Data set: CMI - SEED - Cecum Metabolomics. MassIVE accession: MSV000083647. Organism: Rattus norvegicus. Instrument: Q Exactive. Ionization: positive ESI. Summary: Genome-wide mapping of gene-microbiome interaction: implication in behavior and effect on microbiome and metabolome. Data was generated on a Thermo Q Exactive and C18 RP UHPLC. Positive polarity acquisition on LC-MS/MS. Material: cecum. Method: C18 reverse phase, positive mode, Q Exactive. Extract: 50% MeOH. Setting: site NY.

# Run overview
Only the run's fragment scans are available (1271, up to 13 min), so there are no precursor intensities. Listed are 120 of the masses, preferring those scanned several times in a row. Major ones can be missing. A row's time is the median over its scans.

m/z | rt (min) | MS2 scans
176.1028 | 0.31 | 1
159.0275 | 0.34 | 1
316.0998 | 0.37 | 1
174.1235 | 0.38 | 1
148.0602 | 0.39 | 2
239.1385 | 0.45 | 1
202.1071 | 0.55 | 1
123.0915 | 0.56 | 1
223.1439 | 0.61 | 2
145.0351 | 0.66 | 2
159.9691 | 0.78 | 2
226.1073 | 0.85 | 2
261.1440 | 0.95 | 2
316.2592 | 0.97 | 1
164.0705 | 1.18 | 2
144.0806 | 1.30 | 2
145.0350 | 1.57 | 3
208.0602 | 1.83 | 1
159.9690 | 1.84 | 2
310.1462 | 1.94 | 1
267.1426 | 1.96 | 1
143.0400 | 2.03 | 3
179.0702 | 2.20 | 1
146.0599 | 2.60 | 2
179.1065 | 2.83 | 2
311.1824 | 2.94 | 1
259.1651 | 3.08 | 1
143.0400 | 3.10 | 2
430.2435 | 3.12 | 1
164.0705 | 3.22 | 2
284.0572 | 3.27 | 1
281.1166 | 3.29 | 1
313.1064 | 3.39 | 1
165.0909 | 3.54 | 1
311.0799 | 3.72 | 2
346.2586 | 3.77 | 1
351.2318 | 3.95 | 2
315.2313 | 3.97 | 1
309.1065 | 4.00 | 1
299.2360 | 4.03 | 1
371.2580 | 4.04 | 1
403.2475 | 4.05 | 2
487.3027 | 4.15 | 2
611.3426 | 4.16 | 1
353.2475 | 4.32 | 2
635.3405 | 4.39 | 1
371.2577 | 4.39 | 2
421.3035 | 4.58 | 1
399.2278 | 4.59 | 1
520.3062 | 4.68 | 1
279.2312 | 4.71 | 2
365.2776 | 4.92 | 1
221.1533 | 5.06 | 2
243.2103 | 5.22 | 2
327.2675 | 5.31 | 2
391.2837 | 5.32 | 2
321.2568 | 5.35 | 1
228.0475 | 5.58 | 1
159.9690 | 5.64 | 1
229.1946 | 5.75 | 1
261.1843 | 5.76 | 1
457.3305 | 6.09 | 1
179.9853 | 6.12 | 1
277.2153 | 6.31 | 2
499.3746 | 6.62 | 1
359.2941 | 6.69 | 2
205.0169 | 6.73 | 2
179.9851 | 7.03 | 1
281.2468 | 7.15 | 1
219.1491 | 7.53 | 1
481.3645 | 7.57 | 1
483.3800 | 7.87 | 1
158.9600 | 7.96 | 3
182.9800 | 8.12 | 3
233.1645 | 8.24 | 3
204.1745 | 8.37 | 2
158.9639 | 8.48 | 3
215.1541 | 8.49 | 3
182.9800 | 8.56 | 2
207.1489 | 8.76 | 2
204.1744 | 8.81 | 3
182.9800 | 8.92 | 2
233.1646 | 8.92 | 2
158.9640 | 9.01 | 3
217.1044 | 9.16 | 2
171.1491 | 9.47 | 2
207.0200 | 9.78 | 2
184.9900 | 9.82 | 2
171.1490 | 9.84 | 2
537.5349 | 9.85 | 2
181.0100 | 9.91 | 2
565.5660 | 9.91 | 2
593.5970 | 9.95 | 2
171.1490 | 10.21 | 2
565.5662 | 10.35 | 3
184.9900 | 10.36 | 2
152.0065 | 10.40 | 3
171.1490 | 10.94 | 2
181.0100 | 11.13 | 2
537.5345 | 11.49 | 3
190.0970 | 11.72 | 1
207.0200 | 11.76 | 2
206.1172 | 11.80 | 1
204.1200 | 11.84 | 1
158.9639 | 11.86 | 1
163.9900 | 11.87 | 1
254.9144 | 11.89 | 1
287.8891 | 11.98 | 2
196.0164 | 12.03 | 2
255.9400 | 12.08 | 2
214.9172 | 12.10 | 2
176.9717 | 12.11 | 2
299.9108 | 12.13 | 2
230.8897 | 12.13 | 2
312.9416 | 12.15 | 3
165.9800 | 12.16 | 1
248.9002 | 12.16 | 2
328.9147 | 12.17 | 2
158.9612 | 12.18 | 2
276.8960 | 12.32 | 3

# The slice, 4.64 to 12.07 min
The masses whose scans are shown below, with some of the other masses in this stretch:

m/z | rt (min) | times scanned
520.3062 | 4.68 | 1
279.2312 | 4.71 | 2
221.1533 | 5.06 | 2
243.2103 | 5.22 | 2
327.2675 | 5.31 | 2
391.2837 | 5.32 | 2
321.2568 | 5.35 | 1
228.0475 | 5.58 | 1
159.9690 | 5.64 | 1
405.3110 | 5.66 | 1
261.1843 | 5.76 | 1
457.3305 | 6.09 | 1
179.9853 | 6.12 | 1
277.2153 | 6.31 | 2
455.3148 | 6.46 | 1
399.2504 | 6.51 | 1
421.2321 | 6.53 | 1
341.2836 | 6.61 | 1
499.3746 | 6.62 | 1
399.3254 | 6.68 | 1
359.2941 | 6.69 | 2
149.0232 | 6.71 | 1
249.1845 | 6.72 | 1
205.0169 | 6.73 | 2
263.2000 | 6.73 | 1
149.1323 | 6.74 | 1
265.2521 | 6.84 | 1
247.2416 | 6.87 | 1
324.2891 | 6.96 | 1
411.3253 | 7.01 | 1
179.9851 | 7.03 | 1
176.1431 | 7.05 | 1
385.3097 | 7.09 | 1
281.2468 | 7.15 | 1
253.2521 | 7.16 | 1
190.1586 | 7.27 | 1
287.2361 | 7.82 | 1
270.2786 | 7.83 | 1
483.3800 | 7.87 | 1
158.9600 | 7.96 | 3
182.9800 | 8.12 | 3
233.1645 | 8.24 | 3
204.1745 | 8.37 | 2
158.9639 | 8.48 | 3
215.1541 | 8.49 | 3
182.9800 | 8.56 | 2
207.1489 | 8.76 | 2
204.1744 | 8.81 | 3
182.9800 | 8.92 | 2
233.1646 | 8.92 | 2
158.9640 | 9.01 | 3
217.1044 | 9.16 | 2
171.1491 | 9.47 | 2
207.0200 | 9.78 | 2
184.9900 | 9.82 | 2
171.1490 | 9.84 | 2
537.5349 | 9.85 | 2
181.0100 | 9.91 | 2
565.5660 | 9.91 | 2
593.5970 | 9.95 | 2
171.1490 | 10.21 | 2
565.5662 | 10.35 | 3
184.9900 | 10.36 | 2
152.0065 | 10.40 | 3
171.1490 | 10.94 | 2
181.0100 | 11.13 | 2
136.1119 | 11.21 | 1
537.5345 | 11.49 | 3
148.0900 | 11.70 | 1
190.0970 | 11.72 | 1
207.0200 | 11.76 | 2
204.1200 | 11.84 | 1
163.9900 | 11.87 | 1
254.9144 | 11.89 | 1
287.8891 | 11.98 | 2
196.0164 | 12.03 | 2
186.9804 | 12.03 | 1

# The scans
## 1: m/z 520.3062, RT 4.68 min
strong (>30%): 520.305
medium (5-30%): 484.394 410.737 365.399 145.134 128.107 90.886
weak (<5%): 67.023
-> Fragments with one fitting formula: 145.134 C7H17N2O+, 128.107 C7H14NO+. No confident formula. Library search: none.

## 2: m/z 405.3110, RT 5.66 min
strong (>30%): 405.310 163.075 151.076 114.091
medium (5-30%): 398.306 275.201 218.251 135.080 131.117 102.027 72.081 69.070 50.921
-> Best ion formula, uncertain: C24H41N2O3+. A better scan would help confirm this. (p = 0.70).
Peak formulas, by exact mass:
405.310 precursor
275.201 C18H27O2+
163.075 C10H11O2+
151.076 C9H11O2+
135.080 C9H11O+
131.117 C6H15N2O+
114.091 C6H12NO+
72.081 C4H10N+
69.070 C5H9+

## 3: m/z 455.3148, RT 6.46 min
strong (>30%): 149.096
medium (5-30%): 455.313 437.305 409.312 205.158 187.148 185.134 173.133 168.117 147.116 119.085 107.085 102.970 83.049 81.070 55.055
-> The ion is C29H43O4+. (p = 0.98).
Peak formulas, by exact mass:
455.313 precursor
437.305 C29H41O3+ loss of H2O
205.158 C14H21O+
187.148 C14H19+
173.133 C13H17+
149.096 C10H13O+
147.116 C11H15+
119.085 C9H11+
107.085 C8H11+
83.049 C5H7O+
81.070 C6H9+
55.055 C4H7+

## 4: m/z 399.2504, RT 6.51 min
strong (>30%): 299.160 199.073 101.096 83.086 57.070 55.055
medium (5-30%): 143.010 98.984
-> C18H39O7P, seen as [M+H]+; assigned to Tri(butoxyethyl)phosphate, CCCCOCCOP(=O)(OCCOCCCC)OCCOCCCC. (p = 0.97). Class: Organic phosphoric acids and derivatives.
Peak formulas, by exact mass:
199.073 C6H16O5P+
143.010 C2H8O5P+
101.096 C6H13O+ (piece *CCOCCCC)
98.984 H4O4P+
83.086 C6H11+
57.070 C4H9+ (piece *CCCC)
55.055 C4H7+
Possible structures for C18H39O7P [M+H]+ (probability):
Tri(butoxyethyl)phosphate, CCCCOCCOP(=O)(OCCOCCCC)OCCOCCCC 0.97
something else 0.03

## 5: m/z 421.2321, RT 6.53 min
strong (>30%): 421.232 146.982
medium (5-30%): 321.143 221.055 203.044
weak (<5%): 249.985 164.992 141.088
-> Elutes with scan 4, and the two masses fit one molecule, C18H39O7P, as [M+H]+ there and [M+Na]+ here. So this ion is probably C18H39NaO7P+.
Peak formulas, by exact mass:
421.232 precursor
321.143 C12H27NaO6P+
221.055 C6H15NaO5P+
203.044 C6H13NaO4P+
146.982 C2H5NaO4P+
141.088 C6H14NaO2+
Possible structures for C18H39O7P [M+Na]+ (probability):
Tri(butoxyethyl)phosphate, CCCCOCCOP(=O)(OCCOCCCC)OCCOCCCC 0.17
something else 0.83

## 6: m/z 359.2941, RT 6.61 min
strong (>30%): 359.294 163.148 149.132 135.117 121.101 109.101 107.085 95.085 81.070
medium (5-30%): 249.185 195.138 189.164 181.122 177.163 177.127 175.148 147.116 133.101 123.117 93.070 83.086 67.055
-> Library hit: Lithocholic acid; C24H40O3; [M+H-H2O]+; CC(CCC(=O)O)C1CCC2C3CCC4CC(O)CCC4(C)C3CCC12C. Class: Lipids and lipid-like molecules > Steroids and steroid derivatives.
Peak formulas, by exact mass:
359.294 precursor
249.185 C16H25O2+
195.138 C12H19O2+
189.164 C14H21+
181.122 C11H17O2+
177.163 C13H21+
177.127 C12H17O+
175.148 C13H19+
163.148 C12H19+
149.132 C11H17+
147.116 C11H15+
135.117 C10H15+
133.101 C10H13+
123.117 C9H15+
121.101 C9H13+
109.101 C8H13+
107.085 C8H11+
95.085 C7H11+
93.070 C7H9+
83.086 C6H11+
81.070 C6H9+
67.055 C5H7+

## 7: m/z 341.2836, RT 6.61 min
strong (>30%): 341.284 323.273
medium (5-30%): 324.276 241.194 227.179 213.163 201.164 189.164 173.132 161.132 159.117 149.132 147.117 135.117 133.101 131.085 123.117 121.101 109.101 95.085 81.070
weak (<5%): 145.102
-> The ion is C24H37O+. (p = 1.00). Class: Steroids and steroid derivatives.
Peak formulas, by exact mass:
341.284 precursor
323.273 C24H35+ loss of H2O
241.194 C18H25+
227.179 C17H23+
213.163 C16H21+
201.164 C15H21+
189.164 C14H21+
173.132 C13H17+
161.132 C12H17+
159.117 C12H15+
149.132 C11H17+
147.117 C11H15+
145.102 C11H13+
135.117 C10H15+
133.101 C10H13+
131.085 C10H11+
123.117 C9H15+
121.101 C9H13+
109.101 C8H13+
95.085 C7H11+
81.070 C6H9+
Possible structures (probability):
CC(CCC=O)C1CCC2C3CCC4CC(O)CCC4(C)C3=CCC12C as [M+H-H2O]+ 0.04
CC(=O)CCCC1CCC2C3CC=C4CC(O)CCC4(C)C3CCC12C as [M+H-H2O]+ 0.03
Lithocholic acid, CC(CCC(=O)O)C1CCC2C3CCC4CC(O)CCC4(C)C3CCC12C as [M+H-2H2O]+ 0.03
something else 0.90

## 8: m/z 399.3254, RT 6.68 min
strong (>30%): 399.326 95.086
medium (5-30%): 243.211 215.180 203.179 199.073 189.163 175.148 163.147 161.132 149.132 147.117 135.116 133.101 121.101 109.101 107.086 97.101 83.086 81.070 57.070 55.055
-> Likely formula C27H46O4 ([M+H-2H2O]+, ion C27H43O2+). (p = 0.71). Class: Steroids and steroid derivatives.
Peak formulas, by exact mass:
399.326 precursor
243.211 C18H27+
215.180 C16H23+
203.179 C15H23+
189.163 C14H21+
175.148 C13H19+
163.147 C12H19+
161.132 C12H17+
149.132 C11H17+
147.117 C11H15+
135.116 C10H15+
133.101 C10H13+
121.101 C9H13+
109.101 C8H13+
107.086 C8H11+
97.101 C7H13+
95.086 C7H11+
83.086 C6H11+
81.070 C6H9+
57.070 C4H9+
55.055 C4H7+
Possible structures (probability):
3beta,7beta-Dihydroxy-5beta-cholestan-26-oic acid, CC(CCCC(C)C1CCC2C3C(O)CC4CC(O)CCC4(C)C3CCC12C)C(=O)O as [M+H-2H2O]+ 0.20
3-hydroxy-5-cholestenoic acid, CC(CCCC(C)C1CCC2C3CC=C4CC(O)CCC4(C)C3CCC12C)C(=O)O as [M+H-H2O]+ 0.20
something else 0.60

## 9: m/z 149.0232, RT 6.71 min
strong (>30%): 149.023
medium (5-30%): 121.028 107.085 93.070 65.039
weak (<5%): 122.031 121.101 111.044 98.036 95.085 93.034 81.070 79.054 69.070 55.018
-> The ion is C8H5O3+. (p = 1.00).
Peak formulas, by exact mass:
149.023 precursor
121.028 C7H5O2+ loss of CO
93.034 C6H5O+ loss of C2O2
65.039 C5H5+ loss of C3O3

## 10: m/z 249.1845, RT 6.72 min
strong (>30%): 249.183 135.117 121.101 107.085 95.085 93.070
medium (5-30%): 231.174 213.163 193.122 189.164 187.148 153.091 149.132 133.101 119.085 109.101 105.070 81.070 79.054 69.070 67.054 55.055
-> The ion is C16H25O2+. (p = 1.00).
Peak formulas, by exact mass:
249.183 precursor
231.174 C16H23O+ loss of H2O
213.163 C16H21+ loss of 2 H2O
193.122 C12H17O2+ loss of C4H8
189.164 C14H21+ loss of C2H4O2
187.148 C14H19+ loss of C2H6O2
153.091 C9H13O2+ loss of C7H12
149.132 C11H17+
135.117 C10H15+
133.101 C10H13+
121.101 C9H13+
119.085 C9H11+
109.101 C8H13+
107.085 C8H11+
105.070 C8H9+
95.085 C7H11+
93.070 C7H9+
81.070 C6H9+
79.054 C6H7+
69.070 C5H9+
67.054 C5H7+
55.055 C4H7+

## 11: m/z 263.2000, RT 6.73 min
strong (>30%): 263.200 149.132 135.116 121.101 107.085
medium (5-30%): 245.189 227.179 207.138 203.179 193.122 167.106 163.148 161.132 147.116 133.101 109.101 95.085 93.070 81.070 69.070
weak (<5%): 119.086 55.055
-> The ion is C17H27O2+. (p = 1.00).
Peak formulas, by exact mass:
263.200 precursor
245.189 C17H25O+ loss of H2O
227.179 C17H23+ loss of 2 H2O
207.138 C13H19O2+ loss of C4H8
203.179 C15H23+ loss of C2H4O2
193.122 C12H17O2+ loss of C5H10
167.106 C10H15O2+ loss of C7H12
163.148 C12H19+
161.132 C12H17+
149.132 C11H17+
147.116 C11H15+
135.116 C10H15+
133.101 C10H13+
121.101 C9H13+
119.086 C9H11+
109.101 C8H13+
107.085 C8H11+
95.085 C7H11+
93.070 C7H9+
81.070 C6H9+
69.070 C5H9+
55.055 C4H7+

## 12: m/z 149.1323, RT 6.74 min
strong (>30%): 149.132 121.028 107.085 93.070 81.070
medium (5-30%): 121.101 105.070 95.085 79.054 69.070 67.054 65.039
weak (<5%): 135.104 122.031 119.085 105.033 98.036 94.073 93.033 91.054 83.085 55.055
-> The ion is C11H17+. (p = 1.00).
Peak formulas, by exact mass:
149.132 precursor
121.101 C9H13+ loss of C2H4
107.085 C8H11+ loss of C3H6
105.070 C8H9+ loss of C3H8
95.085 C7H11+ loss of C4H6
93.070 C7H9+ loss of C4H8
91.054 C7H7+ loss of C4H10
83.085 C6H11+ loss of C5H6
81.070 C6H9+ loss of C5H8
79.054 C6H7+ loss of C5H10
69.070 C5H9+ loss of C6H8
67.054 C5H7+ loss of C6H10
65.039 C5H5+ loss of C6H12
55.055 C4H7+ loss of C7H10

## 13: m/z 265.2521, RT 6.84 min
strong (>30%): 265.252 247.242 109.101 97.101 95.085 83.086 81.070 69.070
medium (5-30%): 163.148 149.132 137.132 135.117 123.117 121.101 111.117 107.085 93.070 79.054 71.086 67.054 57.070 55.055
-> [M+H-H2O]+ of FA 18:1, C18H34O2; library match, given at the level the spectrum supports. Belongs to fatty acid.
Peak formulas, by exact mass:
265.252 precursor
247.242 C18H31+ loss of H2O
163.148 C12H19+
149.132 C11H17+
137.132 C10H17+
135.117 C10H15+
123.117 C9H15+
121.101 C9H13+
111.117 C8H15+
109.101 C8H13+
107.085 C8H11+
97.101 C7H13+
95.085 C7H11+
93.070 C7H9+
83.086 C6H11+
81.070 C6H9+
79.054 C6H7+
71.086 C5H11+
69.070 C5H9+
67.054 C5H7+
57.070 C4H9+
55.055 C4H7+

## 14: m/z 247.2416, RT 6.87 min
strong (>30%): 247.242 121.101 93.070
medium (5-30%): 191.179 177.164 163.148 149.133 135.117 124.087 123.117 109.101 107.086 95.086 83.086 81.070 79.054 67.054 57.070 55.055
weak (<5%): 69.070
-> Appears at about the same time as scan 13, and the two masses fit one molecule, C18H34O2, as [M+H-H2O]+ there and [M+H-2H2O]+ here. That would make the ion C18H31+.
Peak formulas, by exact mass:
247.242 precursor
191.179 C14H23+ loss of C4H8
177.164 C13H21+ loss of C5H10
163.148 C12H19+ loss of C6H12
149.133 C11H17+ loss of C7H14
135.117 C10H15+
123.117 C9H15+
121.101 C9H13+
109.101 C8H13+
107.086 C8H11+
95.086 C7H11+
93.070 C7H9+
83.086 C6H11+
81.070 C6H9+
79.054 C6H7+
69.070 C5H9+
67.054 C5H7+
57.070 C4H9+
55.055 C4H7+

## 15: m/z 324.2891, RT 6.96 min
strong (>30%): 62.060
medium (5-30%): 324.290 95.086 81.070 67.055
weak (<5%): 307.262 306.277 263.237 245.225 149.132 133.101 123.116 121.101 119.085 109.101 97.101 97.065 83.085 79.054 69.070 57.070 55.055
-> Lipid NAE 18:2 (C20H37NO2, [M+H]+); chains and positions are not fixed. (p = 0.99).
Peak formulas, by exact mass:
324.290 precursor
95.086 C7H11+
81.070 C6H9+
67.055 C5H7+
62.060 C2H8NO+

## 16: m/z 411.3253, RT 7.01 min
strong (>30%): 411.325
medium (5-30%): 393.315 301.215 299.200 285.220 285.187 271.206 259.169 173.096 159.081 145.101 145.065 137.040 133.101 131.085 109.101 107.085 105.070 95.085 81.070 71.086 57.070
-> The ion is C28H43O2+. (p = 0.98).
Peak formulas, by exact mass:
411.325 precursor
393.315 C28H41O+ loss of H2O
301.215 C20H29O2+
299.200 C20H27O2+
271.206 C19H27O+
259.169 C17H23O2+
173.096 C12H13O+
159.081 C11H11O+
145.101 C11H13+
145.065 C10H9O+
133.101 C10H13+
131.085 C10H11+
109.101 C8H13+
107.085 C8H11+
105.070 C8H9+
95.085 C7H11+
81.070 C6H9+
71.086 C5H11+
57.070 C4H9+

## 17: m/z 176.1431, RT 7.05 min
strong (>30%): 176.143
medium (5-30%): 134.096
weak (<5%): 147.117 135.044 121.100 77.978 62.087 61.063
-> The ion is C12H18N+. (p = 0.99).
Peak formulas, by exact mass:
176.143 precursor
147.117 C11H15+ loss of CH3N
134.096 C9H12N+ loss of C3H6
121.100 C9H13+ loss of C3H5N

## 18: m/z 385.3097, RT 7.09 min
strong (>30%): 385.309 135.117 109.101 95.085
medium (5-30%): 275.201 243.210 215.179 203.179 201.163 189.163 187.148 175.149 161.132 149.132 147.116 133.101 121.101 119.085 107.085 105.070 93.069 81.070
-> The ion is C26H41O2+. (p = 1.00). Class: Steroids and steroid derivatives.
Peak formulas, by exact mass:
385.309 precursor
275.201 C18H27O2+
243.210 C18H27+
215.179 C16H23+
203.179 C15H23+
201.163 C15H21+
189.163 C14H21+
187.148 C14H19+
175.149 C13H19+
161.132 C12H17+
149.132 C11H17+
147.116 C11H15+
135.117 C10H15+
133.101 C10H13+
121.101 C9H13+
119.085 C9H11+
109.101 C8H13+
107.085 C8H11+
105.070 C8H9+
95.085 C7H11+
93.069 C7H9+
81.070 C6H9+

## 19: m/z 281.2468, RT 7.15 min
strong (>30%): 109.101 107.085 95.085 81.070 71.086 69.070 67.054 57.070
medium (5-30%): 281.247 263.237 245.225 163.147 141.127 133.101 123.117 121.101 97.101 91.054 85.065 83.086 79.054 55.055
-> The ion is C18H33O2+. (p = 1.00). Class: Fatty Acyls.
Peak formulas, by exact mass:
281.247 precursor
263.237 C18H31O+ loss of H2O
163.147 C12H19+
141.127 C9H17O+
133.101 C10H13+
123.117 C9H15+
121.101 C9H13+
109.101 C8H13+
107.085 C8H11+
97.101 C7H13+
95.085 C7H11+
91.054 C7H7+
85.065 C5H9O+
83.086 C6H11+
81.070 C6H9+
79.054 C6H7+
71.086 C5H11+
69.070 C5H9+
67.054 C5H7+
57.070 C4H9+
55.055 C4H7+

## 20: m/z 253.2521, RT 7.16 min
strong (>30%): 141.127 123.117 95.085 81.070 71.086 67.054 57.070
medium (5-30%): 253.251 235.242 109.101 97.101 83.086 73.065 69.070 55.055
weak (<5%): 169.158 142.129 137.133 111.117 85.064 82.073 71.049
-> The ion is C17H33O+. (p = 1.00). Class: Fatty Acyls.
Peak formulas, by exact mass:
253.251 precursor
235.242 C17H31+ loss of H2O
141.127 C9H17O+
123.117 C9H15+
111.117 C8H15+
109.101 C8H13+
97.101 C7H13+
95.085 C7H11+
83.086 C6H11+
81.070 C6H9+
73.065 C4H9O+
71.086 C5H11+
69.070 C5H9+
67.054 C5H7+
57.070 C4H9+
55.055 C4H7+

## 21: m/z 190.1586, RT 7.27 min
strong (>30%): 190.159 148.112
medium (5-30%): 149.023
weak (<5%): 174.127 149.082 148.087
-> The ion is C13H20N+. (p = 1.00).
Peak formulas, by exact mass:
190.159 precursor
174.127 C12H16N+ loss of CH4
148.112 C10H14N+ loss of C3H6
Possible structures for C13H19N [M+H]+ (probability):
3,3-dimethyl-6-propan-2-yl-1,2-dihydroindole, CC(C)c1ccc2c(c1)NCC2(C)C 0.04
2-methyl-8-propan-2-yl-1,2,3,4-tetrahydroquinoline, CC1CCc2cccc(C(C)C)c2N1 0.04
3,3-dimethyl-7-propan-2-yl-1,2-dihydroindole, CC(C)c1cccc2c1NCC2(C)C 0.04
something else 0.88

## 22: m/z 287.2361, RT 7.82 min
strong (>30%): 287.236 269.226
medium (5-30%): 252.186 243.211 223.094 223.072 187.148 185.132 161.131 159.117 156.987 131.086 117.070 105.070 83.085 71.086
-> The ion is C20H31O+. (p = 1.00). Class: Fatty Acyls.
Peak formulas, by exact mass:
287.236 precursor
269.226 C20H29+ loss of H2O
243.211 C18H27+ loss of C2H4O
187.148 C14H19+
185.132 C14H17+
159.117 C12H15+
131.086 C10H11+
117.070 C9H9+
105.070 C8H9+
83.085 C6H11+
71.086 C5H11+

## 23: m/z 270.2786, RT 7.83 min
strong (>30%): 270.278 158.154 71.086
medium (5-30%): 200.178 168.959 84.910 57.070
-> Likely formula C17H35NO ([M+H]+, ion C17H36NO+). (p = 0.96).
Peak formulas, by exact mass:
270.278 precursor
158.154 C9H20NO+
71.086 C5H11+
57.070 C4H9+
Possible structures for C17H35NO [M+H]+ (probability):
N,N-bis(2-ethylhexyl)formamide, CCCCC(CC)CN(C=O)CC(CC)CCCC 0.28
N,N-dioctylformamide, CCCCCCCCN(C=O)CCCCCCCC 0.06
N-octylnonanamide, CCCCCCCCNC(=O)CCCCCCCC 0.04
something else 0.62

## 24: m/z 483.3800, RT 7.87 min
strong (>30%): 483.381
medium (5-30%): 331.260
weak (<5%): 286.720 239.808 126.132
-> Best ion formula, uncertain: C30H52NaO3+. (p = 0.52).
Peak formulas, by exact mass:
483.381 precursor
331.260 C20H36NaO2+
Possible structures for C30H52O3 [M+Na]+ (probability):
Protopanaxadiol, CC(C)=CCCC(C)(O)C1CCC2(C)C1C(O)CC1C3(C)CCC(O)C(C)(C)C3CCC12C 0.38
something else 0.62

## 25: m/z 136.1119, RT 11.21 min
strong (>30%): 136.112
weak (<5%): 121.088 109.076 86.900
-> The ion is C9H14N+.

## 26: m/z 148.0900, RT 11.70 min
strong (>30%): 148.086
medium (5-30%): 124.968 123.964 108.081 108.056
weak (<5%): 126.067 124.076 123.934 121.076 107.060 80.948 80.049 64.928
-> No confident formula. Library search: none.

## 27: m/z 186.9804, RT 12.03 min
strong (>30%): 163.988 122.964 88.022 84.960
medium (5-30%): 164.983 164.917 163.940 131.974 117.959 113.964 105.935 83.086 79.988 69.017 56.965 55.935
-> Likely inorganic or metal-containing ion. (p = 0.80)

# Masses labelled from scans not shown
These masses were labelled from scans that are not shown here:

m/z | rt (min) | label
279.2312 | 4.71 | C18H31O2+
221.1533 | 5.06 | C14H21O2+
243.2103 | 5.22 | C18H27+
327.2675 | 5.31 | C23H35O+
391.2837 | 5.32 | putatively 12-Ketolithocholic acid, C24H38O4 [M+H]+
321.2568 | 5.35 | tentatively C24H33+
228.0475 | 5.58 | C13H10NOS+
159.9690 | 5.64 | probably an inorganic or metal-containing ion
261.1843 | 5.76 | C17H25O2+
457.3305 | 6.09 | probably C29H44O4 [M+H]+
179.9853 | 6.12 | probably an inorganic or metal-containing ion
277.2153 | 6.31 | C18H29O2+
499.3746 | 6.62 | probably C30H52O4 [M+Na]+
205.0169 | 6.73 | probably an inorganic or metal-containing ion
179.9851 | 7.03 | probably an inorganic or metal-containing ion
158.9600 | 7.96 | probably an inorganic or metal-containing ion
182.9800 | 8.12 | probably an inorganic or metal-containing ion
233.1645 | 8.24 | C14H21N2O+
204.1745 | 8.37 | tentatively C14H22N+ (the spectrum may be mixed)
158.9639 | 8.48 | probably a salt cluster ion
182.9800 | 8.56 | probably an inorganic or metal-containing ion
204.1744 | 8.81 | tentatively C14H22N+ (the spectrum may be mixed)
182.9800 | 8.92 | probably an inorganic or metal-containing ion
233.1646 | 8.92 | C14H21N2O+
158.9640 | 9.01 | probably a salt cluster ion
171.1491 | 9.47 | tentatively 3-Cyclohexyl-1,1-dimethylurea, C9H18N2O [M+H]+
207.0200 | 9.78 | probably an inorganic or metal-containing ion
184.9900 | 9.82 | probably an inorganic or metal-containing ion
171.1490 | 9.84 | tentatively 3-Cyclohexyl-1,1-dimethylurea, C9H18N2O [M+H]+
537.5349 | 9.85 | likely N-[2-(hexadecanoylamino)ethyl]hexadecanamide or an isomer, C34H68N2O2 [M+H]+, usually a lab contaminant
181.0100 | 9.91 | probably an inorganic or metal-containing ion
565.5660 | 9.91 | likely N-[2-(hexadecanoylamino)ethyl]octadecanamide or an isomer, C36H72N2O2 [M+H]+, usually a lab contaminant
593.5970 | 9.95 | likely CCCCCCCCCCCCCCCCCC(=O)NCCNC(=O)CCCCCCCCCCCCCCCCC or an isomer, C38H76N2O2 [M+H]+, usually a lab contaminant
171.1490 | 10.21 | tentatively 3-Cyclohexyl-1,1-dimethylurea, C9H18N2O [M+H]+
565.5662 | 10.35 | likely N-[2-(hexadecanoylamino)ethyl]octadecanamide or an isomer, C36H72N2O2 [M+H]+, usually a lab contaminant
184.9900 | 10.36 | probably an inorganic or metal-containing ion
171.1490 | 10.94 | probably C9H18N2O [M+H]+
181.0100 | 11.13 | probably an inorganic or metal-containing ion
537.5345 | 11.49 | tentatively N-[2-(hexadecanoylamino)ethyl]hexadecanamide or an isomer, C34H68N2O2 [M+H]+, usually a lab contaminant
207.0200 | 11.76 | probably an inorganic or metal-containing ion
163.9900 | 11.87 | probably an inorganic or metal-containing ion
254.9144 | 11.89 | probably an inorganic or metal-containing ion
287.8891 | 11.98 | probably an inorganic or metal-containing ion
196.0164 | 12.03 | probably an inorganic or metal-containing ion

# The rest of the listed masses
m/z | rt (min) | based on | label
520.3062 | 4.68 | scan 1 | no label
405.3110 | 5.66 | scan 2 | tentatively C24H41N2O3+
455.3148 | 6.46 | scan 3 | C29H43O4+
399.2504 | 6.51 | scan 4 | Tri(butoxyethyl)phosphate, C18H39O7P [M+H]+, usually a lab contaminant
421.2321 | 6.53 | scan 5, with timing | probably [M+Na]+ of the molecule that gives 399.2504 (Tri(butoxyethyl)phosphate), usually a lab contaminant
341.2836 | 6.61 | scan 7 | C24H37O+
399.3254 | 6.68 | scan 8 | probably C27H46O4 [M+H-2H2O]+
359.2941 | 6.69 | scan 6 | putatively Lithocholic acid, C24H40O3 [M+H-H2O]+
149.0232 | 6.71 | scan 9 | C8H5O3+
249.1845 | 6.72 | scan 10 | C16H25O2+
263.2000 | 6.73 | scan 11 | C17H27O2+
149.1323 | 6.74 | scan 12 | C11H17+
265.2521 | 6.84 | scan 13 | putatively FA 18:1, C18H34O2 [M+H-H2O]+
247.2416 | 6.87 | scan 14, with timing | probably [M+H-2H2O]+ of the molecule that gives 265.2521 (putatively FA 18:1)
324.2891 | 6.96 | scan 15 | NAE 18:2, C20H37NO2 [M+H]+
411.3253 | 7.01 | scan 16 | C28H43O2+
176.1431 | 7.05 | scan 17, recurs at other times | C12H18N+ (perhaps background, or a peak's tail)
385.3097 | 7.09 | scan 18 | C26H41O2+
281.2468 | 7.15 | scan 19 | C18H33O2+
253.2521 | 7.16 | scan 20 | C17H33O+
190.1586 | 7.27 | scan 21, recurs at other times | C13H20N+ (perhaps background, or a peak's tail)
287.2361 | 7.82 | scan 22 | C20H31O+
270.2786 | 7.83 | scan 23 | probably C17H35NO [M+H]+
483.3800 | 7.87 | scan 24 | tentatively C30H52NaO3+
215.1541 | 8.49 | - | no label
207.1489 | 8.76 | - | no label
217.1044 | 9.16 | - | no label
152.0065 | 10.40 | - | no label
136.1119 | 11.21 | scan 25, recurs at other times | probably C9H14N+ (perhaps background, or a peak's tail)
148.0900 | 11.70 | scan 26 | no label
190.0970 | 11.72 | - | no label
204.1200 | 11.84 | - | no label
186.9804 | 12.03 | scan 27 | probably an inorganic or metal-containing ion

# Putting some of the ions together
- At 6.51 min, 2 masses probably come from one molecule, Tri(butoxyethyl)phosphate (C18H39O7P), usually a lab contaminant: 399.2504 [M+H]+ and 421.2321 [M+Na]+.
- At 6.84 min, 2 masses probably come from one molecule, putatively FA 18:1 (C18H34O2): 265.2521 [M+H-H2O]+ and 247.2416 [M+H-2H2O]+.